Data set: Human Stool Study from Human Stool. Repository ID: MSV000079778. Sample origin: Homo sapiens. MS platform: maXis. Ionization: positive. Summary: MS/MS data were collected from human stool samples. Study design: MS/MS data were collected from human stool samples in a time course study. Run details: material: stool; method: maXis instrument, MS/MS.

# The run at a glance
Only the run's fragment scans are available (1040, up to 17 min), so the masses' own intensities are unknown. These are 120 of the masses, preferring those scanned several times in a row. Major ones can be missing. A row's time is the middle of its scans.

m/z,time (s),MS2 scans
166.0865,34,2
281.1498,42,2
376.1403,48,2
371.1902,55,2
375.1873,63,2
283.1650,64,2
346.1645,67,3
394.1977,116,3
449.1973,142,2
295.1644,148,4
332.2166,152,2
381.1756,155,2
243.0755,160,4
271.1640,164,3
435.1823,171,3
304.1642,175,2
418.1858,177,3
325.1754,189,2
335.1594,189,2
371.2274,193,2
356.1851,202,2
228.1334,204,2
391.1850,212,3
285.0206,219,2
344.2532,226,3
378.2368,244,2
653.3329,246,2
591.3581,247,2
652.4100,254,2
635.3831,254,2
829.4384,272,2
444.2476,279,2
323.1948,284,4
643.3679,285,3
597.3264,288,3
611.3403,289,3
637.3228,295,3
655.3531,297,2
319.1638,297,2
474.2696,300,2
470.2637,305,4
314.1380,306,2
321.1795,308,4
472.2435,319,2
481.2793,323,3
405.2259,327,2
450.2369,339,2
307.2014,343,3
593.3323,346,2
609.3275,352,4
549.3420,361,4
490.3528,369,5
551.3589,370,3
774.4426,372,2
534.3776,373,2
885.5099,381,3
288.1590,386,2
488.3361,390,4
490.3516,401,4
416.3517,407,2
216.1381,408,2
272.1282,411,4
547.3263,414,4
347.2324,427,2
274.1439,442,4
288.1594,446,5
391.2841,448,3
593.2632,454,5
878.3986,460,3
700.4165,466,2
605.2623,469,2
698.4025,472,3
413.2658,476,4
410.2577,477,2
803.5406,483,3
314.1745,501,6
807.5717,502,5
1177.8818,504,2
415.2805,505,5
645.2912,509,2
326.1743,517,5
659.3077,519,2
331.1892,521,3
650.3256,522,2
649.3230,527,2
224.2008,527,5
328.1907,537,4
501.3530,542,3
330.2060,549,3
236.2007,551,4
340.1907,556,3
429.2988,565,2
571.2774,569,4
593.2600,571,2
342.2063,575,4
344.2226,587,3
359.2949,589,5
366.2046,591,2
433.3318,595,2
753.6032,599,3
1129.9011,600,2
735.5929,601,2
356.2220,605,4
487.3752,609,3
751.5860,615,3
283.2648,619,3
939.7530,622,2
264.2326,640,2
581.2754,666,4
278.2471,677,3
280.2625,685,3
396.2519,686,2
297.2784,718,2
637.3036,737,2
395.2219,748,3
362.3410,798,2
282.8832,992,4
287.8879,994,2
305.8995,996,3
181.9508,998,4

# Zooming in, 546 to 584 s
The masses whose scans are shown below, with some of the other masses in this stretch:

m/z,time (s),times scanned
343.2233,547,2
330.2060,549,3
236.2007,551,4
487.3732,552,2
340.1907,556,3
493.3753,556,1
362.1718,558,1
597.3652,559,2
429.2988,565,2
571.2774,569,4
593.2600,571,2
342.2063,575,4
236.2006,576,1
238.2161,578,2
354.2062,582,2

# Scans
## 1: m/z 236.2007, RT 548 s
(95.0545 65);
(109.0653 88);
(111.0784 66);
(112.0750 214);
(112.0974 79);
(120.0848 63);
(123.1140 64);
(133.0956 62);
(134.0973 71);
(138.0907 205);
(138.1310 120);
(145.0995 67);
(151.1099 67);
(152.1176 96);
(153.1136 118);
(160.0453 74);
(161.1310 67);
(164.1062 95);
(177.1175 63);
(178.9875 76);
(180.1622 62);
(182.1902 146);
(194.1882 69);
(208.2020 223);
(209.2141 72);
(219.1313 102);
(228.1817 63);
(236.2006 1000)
Best ion formula, uncertain: C15H26NO+.

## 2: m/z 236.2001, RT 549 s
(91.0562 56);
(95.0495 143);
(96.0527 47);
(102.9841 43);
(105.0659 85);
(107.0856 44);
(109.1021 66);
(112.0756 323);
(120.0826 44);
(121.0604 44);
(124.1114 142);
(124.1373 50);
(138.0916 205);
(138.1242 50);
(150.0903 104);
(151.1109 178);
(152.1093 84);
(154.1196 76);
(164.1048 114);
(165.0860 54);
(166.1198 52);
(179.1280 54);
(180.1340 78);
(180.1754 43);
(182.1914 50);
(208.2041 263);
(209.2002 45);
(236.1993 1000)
Probably FA 10:2 amide of piperidine, C15H25NO, as [M+H]+.

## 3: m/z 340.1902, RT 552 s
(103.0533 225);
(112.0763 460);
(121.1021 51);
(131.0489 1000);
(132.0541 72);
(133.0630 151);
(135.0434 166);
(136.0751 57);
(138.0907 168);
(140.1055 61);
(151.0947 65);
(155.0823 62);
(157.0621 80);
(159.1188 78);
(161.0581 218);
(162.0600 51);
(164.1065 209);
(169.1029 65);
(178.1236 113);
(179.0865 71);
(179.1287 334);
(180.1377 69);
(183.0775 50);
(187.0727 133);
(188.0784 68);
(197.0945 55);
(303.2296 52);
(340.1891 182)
Ion formula C21H26NO3+; adduct and structure open. Likely class: Benzodioxoles.
Assigned peaks:
  340.1891 C21H26NO3+ precursor
  197.0945 C14H13O+ (loss of C7H13NO2)
  180.1377 C11H18NO+ (loss of C10H8O2)
  179.0865 C14H11+ (loss of C7H15NO3)
  178.1236 C11H16NO+ (loss of C10H10O2)
  164.1065 C10H14NO+ (loss of C11H12O2)
  138.0907 C8H12NO+
  136.0751 C8H10NO+
  135.0434 C8H7O2+
  131.0489 C9H7O+
  121.1021 C9H13+
  112.0763 C6H10NO+
  103.0533 C8H7+

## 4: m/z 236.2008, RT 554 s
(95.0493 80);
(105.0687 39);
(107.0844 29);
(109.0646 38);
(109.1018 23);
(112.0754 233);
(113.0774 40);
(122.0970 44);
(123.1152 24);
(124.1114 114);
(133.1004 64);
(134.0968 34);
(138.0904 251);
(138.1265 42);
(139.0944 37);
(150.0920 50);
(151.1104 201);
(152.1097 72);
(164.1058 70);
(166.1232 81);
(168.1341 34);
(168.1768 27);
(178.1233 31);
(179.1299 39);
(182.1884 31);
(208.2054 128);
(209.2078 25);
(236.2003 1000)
Probably FA 10:2 amide of piperidine, C15H25NO, as [M+H]+.
Assigned peaks:
  236.2003 C15H26NO+ precursor
  208.2054 C14H26N+ (loss of CO)
  179.1299 C11H17NO+•
  178.1233 C11H16NO+ (loss of C4H10)
  166.1232 C10H16NO+ (loss of C5H10)
  164.1058 C10H14NO+ (loss of C5H12)
  151.1104 C10H15O+ (loss of C5H11N)
  150.0920 C9H12NO+ (loss of C6H14)
  138.1265 C9H16N+ (loss of C6H10O)
  138.0904 C8H12NO+ (loss of C7H14)
  134.0968 C9H12N+ (loss of C6H14O)
  133.1004 C10H13+ (loss of C5H13NO)
  124.1114 C8H14N+ (loss of C7H12O)
  122.0970 C8H12N+ (loss of C7H14O)
  112.0754 C6H10NO+ (loss of C9H16)
  109.1018 C8H13+ (loss of C7H13NO)
  109.0646 C7H9O+ (loss of C8H17N)
  107.0844 C8H11+ (loss of C7H15NO)
  105.0687 C8H9+ (loss of C7H17NO)
  95.0493 C6H7O+ (loss of C9H19N)

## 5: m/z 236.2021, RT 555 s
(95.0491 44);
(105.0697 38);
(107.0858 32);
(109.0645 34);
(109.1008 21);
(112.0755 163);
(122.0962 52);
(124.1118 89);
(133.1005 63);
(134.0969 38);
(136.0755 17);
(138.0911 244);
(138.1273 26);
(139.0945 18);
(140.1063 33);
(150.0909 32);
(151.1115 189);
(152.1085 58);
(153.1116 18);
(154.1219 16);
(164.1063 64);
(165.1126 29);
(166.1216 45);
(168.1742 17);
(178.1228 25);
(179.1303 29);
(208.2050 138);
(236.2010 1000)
Probably FA 10:2 amide of piperidine, C15H25NO, as [M+H]+.
Assigned peaks:
  236.2010 C15H26NO+ precursor
  208.2050 C14H26N+ (loss of CO)
  179.1303 C11H17NO+•
  178.1228 C11H16NO+ (loss of C4H10)
  168.1742 C11H22N+ (loss of C4H4O)
  166.1216 C10H16NO+ (loss of C5H10)
  164.1063 C10H14NO+ (loss of C5H12)
  154.1219 C9H16NO+ (loss of C6H10)
  151.1115 C10H15O+ (loss of C5H11N)
  150.0909 C9H12NO+ (loss of C6H14)
  140.1063 C8H14NO+ (loss of C7H12)
  138.1273 C9H16N+ (loss of C6H10O)
  138.0911 C8H12NO+ (loss of C7H14)
  136.0755 C8H10NO+ (loss of C7H16)
  134.0969 C9H12N+ (loss of C6H14O)
  133.1005 C10H13+ (loss of C5H13NO)
  124.1118 C8H14N+ (loss of C7H12O)
  122.0962 C8H12N+ (loss of C7H14O)
  112.0755 C6H10NO+ (loss of C9H16)
  109.1008 C8H13+ (loss of C7H13NO)
  109.0645 C7H9O+ (loss of C8H17N)
  107.0858 C8H11+ (loss of C7H15NO)
  105.0697 C8H9+ (loss of C7H17NO)
  95.0491 C6H7O+ (loss of C9H19N)

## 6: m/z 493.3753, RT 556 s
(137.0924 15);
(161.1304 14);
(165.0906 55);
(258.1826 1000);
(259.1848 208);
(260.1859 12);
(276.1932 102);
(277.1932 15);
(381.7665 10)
Appears at about the same time as scan 2, and the two masses fit one molecule, C15H25NO, as [M+H]+ there and [2M+Na]+ here. Probably FA 10:2 amide of piperidine, C15H25NO, as [2M+Na]+. Another ion of the same compound would help confirm this.
Assigned peaks:
  258.1826 C15H25NNaO+
  165.0906 C10H13O2+

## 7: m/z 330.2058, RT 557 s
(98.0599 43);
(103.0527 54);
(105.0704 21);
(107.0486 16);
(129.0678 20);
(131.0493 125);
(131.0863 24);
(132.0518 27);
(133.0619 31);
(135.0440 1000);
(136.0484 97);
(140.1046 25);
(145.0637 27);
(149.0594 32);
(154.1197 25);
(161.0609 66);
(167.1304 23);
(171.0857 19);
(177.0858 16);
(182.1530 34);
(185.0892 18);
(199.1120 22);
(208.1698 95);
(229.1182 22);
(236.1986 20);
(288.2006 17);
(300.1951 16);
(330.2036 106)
Ion formula C20H28NO3+; adduct and structure open. Likely class: Benzodioxoles.
Assigned peaks:
  330.2036 C20H28NO3+ precursor
  208.1698 C13H22NO+ (loss of C7H6O2)
  135.0440 C8H7O2+ (loss of C12H21NO)
  131.0493 C9H7O+ (loss of C11H21NO2)
  98.0599 C5H8NO+

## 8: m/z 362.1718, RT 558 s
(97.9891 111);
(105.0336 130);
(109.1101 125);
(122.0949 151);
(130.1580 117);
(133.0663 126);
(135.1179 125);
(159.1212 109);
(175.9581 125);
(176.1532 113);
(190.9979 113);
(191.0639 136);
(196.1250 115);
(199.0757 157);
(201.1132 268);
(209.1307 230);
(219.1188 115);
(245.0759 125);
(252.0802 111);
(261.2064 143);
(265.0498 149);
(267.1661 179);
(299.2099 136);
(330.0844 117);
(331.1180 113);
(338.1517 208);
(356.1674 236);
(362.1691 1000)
Ion formula C21H25NNaO3+; adduct and structure open. Another ion of the same compound would help confirm this.

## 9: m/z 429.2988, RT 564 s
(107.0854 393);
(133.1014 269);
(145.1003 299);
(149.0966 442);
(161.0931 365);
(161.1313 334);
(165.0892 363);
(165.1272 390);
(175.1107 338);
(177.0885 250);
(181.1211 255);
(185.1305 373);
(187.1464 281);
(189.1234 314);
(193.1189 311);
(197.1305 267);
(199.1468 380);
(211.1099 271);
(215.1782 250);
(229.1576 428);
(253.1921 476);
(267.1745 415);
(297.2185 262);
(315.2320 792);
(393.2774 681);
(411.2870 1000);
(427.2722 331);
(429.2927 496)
Ion C27H41O4+, likely [M+H]+ of C27H40O4; structure open.
Ranked candidates for C27H40O4 [M+H]+:
  Hecogenone, CC1CCC2(OC1)OC1CC3C4CCC5CC(=O)CCC5(C)C4CC(=O)C3(C)C1C2C, p=22%
  (5alpha,25s)-spirostan-3,6-dione, CC1CCC2(OC1)OC1CC3C4CC(=O)C5CC(=O)CCC5(C)C4CCC3(C)C1C2C, p=3%
  other, p=75%
Assigned peaks:
  411.2870 C27H39O3+ (loss of H2O)
  393.2774 C27H37O2+ (loss of 2 H2O)
  315.2320 C21H31O2+ (loss of C6H10O2)
  297.2185 C21H29O+ (loss of C6H12O3)
  267.1745 C19H23O+ (loss of C8H18O3)
  229.1576 C16H21O+
  215.1782 C16H23+
  211.1099 C15H15O+
  199.1468 C15H19+
  187.1464 C14H19+
  181.1211 C11H17O2+
  175.1107 C12H15O+
  165.1272 C11H17O+
  161.1313 C12H17+
  149.0966 C10H13O+
  145.1003 C11H13+
  133.1014 C10H13+
  107.0854 C8H11+

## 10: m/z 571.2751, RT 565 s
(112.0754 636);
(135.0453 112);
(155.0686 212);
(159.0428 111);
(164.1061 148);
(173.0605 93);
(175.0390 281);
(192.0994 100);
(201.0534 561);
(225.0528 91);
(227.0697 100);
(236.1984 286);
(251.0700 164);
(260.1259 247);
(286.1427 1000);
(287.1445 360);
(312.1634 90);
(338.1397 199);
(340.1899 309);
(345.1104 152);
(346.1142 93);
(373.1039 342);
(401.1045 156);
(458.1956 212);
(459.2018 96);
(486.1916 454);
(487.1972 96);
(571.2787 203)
Ion formula C34H39N2O6+; adduct and structure open. Likely class: Benzodioxoles.
Assigned peaks:
  571.2787 C34H39N2O6+ precursor
  486.1916 C29H28NO6+ (loss of C5H11N)
  458.1956 C28H28NO5+ (loss of C6H11NO)
  373.1039 C23H17O5+ (loss of C11H22N2O)
  345.1104 C22H17O4+
  340.1899 C21H26NO3+
  338.1397 C20H20NO4+
  286.1427 C17H20NO3+
  260.1259 C15H18NO3+
  251.0700 C16H11O3+
  227.0697 C14H11O3+
  225.0528 C14H9O3+
  201.0534 C12H9O3+
  175.0390 C10H7O3+
  173.0605 C11H9O2+
  164.1061 C10H14NO+
  159.0428 C10H7O2+
  112.0754 C6H10NO+

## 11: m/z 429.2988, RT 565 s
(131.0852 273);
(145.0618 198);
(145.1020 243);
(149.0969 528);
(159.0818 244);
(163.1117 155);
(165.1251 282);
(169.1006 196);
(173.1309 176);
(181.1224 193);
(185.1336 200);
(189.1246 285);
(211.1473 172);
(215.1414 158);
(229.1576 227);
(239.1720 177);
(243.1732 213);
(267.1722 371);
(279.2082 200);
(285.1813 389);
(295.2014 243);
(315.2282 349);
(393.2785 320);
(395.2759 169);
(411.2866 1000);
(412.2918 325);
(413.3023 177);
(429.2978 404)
Ion C27H41O4+, likely [M+H]+ of C27H40O4; structure open.
Assigned peaks:
  429.2978 C27H41O4+ precursor
  411.2866 C27H39O3+ (loss of H2O)
  393.2785 C27H37O2+ (loss of 2 H2O)
  279.2082 C21H27+ (loss of C6H14O4)
  267.1722 C19H23O+ (loss of C8H18O3)
  243.1732 C17H23O+ (loss of C10H18O3)
  229.1576 C16H21O+
  215.1414 C15H19O+
  211.1473 C16H19+
  181.1224 C11H17O2+
  173.1309 C13H17+
  169.1006 C13H13+
  163.1117 C11H15O+
  149.0969 C10H13O+
  145.1020 C11H13+
  131.0852 C10H11+

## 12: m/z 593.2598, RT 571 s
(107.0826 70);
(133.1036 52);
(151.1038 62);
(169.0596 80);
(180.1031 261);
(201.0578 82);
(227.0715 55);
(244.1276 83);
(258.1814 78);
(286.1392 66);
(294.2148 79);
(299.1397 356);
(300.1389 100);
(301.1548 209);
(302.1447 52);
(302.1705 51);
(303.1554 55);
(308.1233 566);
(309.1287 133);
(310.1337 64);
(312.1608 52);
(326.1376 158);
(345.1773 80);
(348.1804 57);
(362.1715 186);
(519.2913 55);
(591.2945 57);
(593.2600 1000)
Ion formula C34H38N2NaO6+; adduct and structure open. Likely class: Benzodioxoles. Another ion of the same compound would help confirm this.
Assigned peaks:
  593.2600 C34H38N2NaO6+ precursor
  362.1715 C21H25NNaO3+
  348.1804 C19H26NO5+
  345.1773 C17H26N2NaO4+
  308.1233 C17H19NNaO3+
  302.1705 C16H25NNaO3+
  286.1392 C15H21NNaO3+
  258.1814 C15H25NNaO+
  227.0715 C14H11O3+
  169.0596 C7H9N2O3+

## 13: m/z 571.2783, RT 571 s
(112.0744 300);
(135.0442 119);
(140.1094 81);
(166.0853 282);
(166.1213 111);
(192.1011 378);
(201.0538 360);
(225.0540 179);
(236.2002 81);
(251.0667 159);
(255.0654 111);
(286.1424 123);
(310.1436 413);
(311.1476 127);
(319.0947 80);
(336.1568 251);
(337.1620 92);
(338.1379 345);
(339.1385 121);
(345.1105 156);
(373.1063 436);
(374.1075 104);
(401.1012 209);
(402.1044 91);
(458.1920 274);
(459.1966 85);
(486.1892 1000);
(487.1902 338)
[M+H]+ of C34H38N2O6; a weak lead is O=C(C1C=CC(c2ccc3c(c2)OCO3)C(C=Cc2ccc3c(c2)OCO3)C1C(=O)N1CCCCC1)N1CCCCC1 or something close to it.
Ranked candidates for C34H38N2O6 [M+H]+:
  O=C(C1C=CC(c2ccc3c(c2)OCO3)C(C=Cc2ccc3c(c2)OCO3)C1C(=O)N1CCCCC1)N1CCCCC1, p=29%
  O=C(C1C=CC(c2ccc3c(c2)OCO3)C(C(=O)N2CCCCC2)C1C=Cc1ccc2c(c1)OCO2)N1CCCCC1, p=13%
  Pipercyclobutanamide A(rel), O=C(C=CC1C(C=Cc2ccc3c(c2)OCO3)C(C(=O)N2CCCCC2)C1c1ccc2c(c1)OCO2)N1CCCCC1, p=5%
  O=C(C=CC1C(c2ccc3c(c2)OCO3)C=CC(C(=O)N2CCCCC2)C1c1ccc2c(c1)OCO2)N1CCCCC1, p=5%
  O=C(C1C(C=Cc2ccc3c(c2)OCO3)C(C=Cc2ccc3c(c2)OCO3)C1C(=O)N1CCCCC1)N1CCCCC1, p=3%
  other, p=45%
Assigned peaks:
  486.1892 C29H28NO6+ (loss of C5H11N)
  458.1920 C28H28NO5+ (loss of C6H11NO)
  401.1012 C24H17O6+ (loss of C10H22N2)
  373.1063 C23H17O5+ (loss of C11H22N2O)
  345.1105 C22H17O4+
  338.1379 C20H20NO4+
  336.1568 C21H22NO3+
  319.0947 C20H15O4+
  310.1436 C19H20NO3+
  286.1424 C17H20NO3+
  255.0654 C15H11O4+
  251.0667 C11H11N2O5+
  236.2002 C15H26NO+
  225.0540 C14H9O3+
  201.0538 C12H9O3+
  192.1011 C11H14NO2+
  166.1213 C10H16NO+
  166.0853 C9H12NO2+
  135.0442 C8H7O2+
  112.0744 C6H10NO+

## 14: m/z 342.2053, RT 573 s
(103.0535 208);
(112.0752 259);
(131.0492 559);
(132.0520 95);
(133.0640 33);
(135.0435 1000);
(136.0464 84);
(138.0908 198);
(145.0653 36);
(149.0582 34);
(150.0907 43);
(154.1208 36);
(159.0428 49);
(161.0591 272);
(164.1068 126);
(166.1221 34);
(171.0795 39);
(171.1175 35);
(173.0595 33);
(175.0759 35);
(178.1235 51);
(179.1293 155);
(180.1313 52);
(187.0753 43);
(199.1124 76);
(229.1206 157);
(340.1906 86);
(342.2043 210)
Ion formula C21H28NO3+; adduct and structure open.
Assigned peaks:
  342.2043 C21H28NO3+ precursor
  229.1206 C15H17O2+ (loss of C6H11NO)
  199.1124 C14H15O+ (loss of C7H13NO2)
  187.0753 C12H11O2+ (loss of C9H17NO)
  179.1293 C11H17NO+•
  178.1235 C11H16NO+ (loss of C10H12O2)
  164.1068 C10H14NO+ (loss of C11H14O2)
  161.0591 C10H9O2+ (loss of C11H19NO)
  159.0428 C10H7O2+ (loss of C11H21NO)
  150.0907 C9H12NO+ (loss of C12H16O2)
  138.0908 C8H12NO+
  135.0435 C8H7O2+
  131.0492 C9H7O+
  112.0752 C6H10NO+
  103.0535 C8H7+

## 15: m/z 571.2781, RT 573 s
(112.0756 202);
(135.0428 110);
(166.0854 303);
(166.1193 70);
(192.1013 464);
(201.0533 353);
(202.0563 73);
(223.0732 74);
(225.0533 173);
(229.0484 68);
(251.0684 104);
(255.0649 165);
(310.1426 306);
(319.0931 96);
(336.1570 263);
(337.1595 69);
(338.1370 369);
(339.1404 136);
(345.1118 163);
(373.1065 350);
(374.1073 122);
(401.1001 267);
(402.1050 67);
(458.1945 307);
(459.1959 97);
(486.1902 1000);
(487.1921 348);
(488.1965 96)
[M+H]+ of C34H38N2O6; a weak lead is O=C(C1C=CC(c2ccc3c(c2)OCO3)C(C=Cc2ccc3c(c2)OCO3)C1C(=O)N1CCCCC1)N1CCCCC1 or something close to it.
Ranked candidates for C34H38N2O6 [M+H]+:
  O=C(C1C=CC(c2ccc3c(c2)OCO3)C(C=Cc2ccc3c(c2)OCO3)C1C(=O)N1CCCCC1)N1CCCCC1, p=29%
  O=C(C1C=CC(c2ccc3c(c2)OCO3)C(C(=O)N2CCCCC2)C1C=Cc1ccc2c(c1)OCO2)N1CCCCC1, p=13%
  Pipercyclobutanamide A(rel), O=C(C=CC1C(C=Cc2ccc3c(c2)OCO3)C(C(=O)N2CCCCC2)C1c1ccc2c(c1)OCO2)N1CCCCC1, p=5%
  O=C(C=CC1C(c2ccc3c(c2)OCO3)C=CC(C(=O)N2CCCCC2)C1c1ccc2c(c1)OCO2)N1CCCCC1, p=5%
  O=C(C1C(C=Cc2ccc3c(c2)OCO3)C(C=Cc2ccc3c(c2)OCO3)C1C(=O)N1CCCCC1)N1CCCCC1, p=3%
  other, p=45%
Assigned peaks:
  486.1902 C29H28NO6+ (loss of C5H11N)
  458.1945 C28H28NO5+ (loss of C6H11NO)
  401.1001 C24H17O6+ (loss of C10H22N2)
  373.1065 C23H17O5+ (loss of C11H22N2O)
  345.1118 C22H17O4+
  338.1370 C20H20NO4+
  336.1570 C21H22NO3+
  319.0931 C15H15N2O6+
  310.1426 C19H20NO3+
  255.0649 C15H11O4+
  251.0684 C16H11O3+
  229.0484 C13H9O4+
  225.0533 C14H9O3+
  223.0732 C15H11O2+
  201.0533 C12H9O3+
  192.1013 C11H14NO2+
  166.0854 C9H12NO2+
  135.0428 C8H7O2+
  112.0756 C6H10NO+

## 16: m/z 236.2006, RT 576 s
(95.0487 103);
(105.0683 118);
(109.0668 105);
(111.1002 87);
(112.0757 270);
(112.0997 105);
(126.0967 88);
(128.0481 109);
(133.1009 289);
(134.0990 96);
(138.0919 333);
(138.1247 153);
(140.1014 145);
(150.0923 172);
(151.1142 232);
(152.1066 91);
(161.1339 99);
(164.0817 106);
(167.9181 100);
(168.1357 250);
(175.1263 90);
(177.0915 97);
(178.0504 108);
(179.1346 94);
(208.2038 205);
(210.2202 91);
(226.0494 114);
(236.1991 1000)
Best ion formula, uncertain: C15H26NO+.

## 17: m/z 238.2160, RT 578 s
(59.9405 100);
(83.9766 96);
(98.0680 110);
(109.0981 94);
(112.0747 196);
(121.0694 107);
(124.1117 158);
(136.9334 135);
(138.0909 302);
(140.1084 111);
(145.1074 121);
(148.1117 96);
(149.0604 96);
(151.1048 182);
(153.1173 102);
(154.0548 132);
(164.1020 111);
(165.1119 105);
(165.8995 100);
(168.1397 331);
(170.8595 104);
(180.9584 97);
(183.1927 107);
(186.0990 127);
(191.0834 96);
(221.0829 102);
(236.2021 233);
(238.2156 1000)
Best ion formula, uncertain: C15H28NO+.

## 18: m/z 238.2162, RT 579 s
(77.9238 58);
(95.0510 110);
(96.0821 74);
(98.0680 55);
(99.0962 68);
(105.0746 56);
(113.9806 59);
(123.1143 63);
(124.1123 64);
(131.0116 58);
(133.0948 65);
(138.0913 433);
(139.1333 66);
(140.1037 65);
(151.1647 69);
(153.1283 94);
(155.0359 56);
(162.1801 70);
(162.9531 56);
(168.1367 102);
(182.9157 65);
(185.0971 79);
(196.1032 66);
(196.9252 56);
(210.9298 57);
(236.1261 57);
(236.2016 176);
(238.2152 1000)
Best ion formula, uncertain: C15H28NO+.

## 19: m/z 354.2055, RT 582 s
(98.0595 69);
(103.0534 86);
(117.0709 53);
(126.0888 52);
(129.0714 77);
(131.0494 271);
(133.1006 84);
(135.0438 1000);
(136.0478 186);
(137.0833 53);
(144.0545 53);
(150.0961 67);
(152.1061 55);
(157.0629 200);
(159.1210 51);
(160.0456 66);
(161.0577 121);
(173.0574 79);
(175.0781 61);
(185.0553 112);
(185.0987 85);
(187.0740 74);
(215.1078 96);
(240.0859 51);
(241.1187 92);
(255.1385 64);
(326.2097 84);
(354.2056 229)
Ion formula C22H28NO3+; adduct and structure open. Likely class: Benzodioxoles.
Assigned peaks:
  354.2056 C22H28NO3+ precursor
  326.2097 C21H28NO2+ (loss of CO)
  255.1385 C17H19O2+ (loss of C5H9NO)
  215.1078 C14H15O2+ (loss of C8H13NO)
  187.0740 C12H11O2+ (loss of C10H17NO)
  152.1061 C9H14NO+
  135.0438 C8H7O2+
  133.1006 C10H13+
  131.0494 C9H7O+
  103.0534 C8H7+
  98.0595 C5H8NO+

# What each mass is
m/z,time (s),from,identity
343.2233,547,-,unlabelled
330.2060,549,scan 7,C20H28NO3+
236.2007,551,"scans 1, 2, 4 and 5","likely FA 10:2 amide of piperidine, C15H25NO [M+H]+"
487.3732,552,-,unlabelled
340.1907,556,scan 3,C21H26NO3+
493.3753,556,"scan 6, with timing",probably [2M+Na]+ of the molecule that gives 236.2007 (likely FA 10:2 amide of piperidine)
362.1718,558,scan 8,probably C21H25NNaO3+
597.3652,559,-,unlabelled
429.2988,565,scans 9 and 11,probably C27H40O4 [M+H]+
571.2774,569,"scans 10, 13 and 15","tentatively O=C(C1C=CC(c2ccc3c(c2)OCO3)C(C=Cc2ccc3c(c2)OCO3)C1C(=O)N1CCCCC1)N1CCCCC1 or an isomer, C34H38N2O6 [M+H]+"
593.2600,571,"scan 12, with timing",probably [M+Na]+ of the molecule that gives 571.2774 (C34H38N2O6)
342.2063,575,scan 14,C21H28NO3+
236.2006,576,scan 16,tentatively C15H26NO+
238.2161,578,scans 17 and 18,tentatively C15H28NO+
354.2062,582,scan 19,C22H28NO3+

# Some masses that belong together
- At 551 s, 2 masses probably come from one molecule, likely FA 10:2 amide of piperidine (C15H25NO): 236.2007 [M+H]+ and 493.3753 [2M+Na]+.
- At 569 s, 2 masses probably come from one molecule, tentatively O=C(C1C=CC(c2ccc3c(c2)OCO3)C(C=Cc2ccc3c(c2)OCO3)C1C(=O)N1CCCCC1)N1CCCCC1 or an isomer (C34H38N2O6): 571.2774 [M+H]+ and 593.2600 [M+Na]+.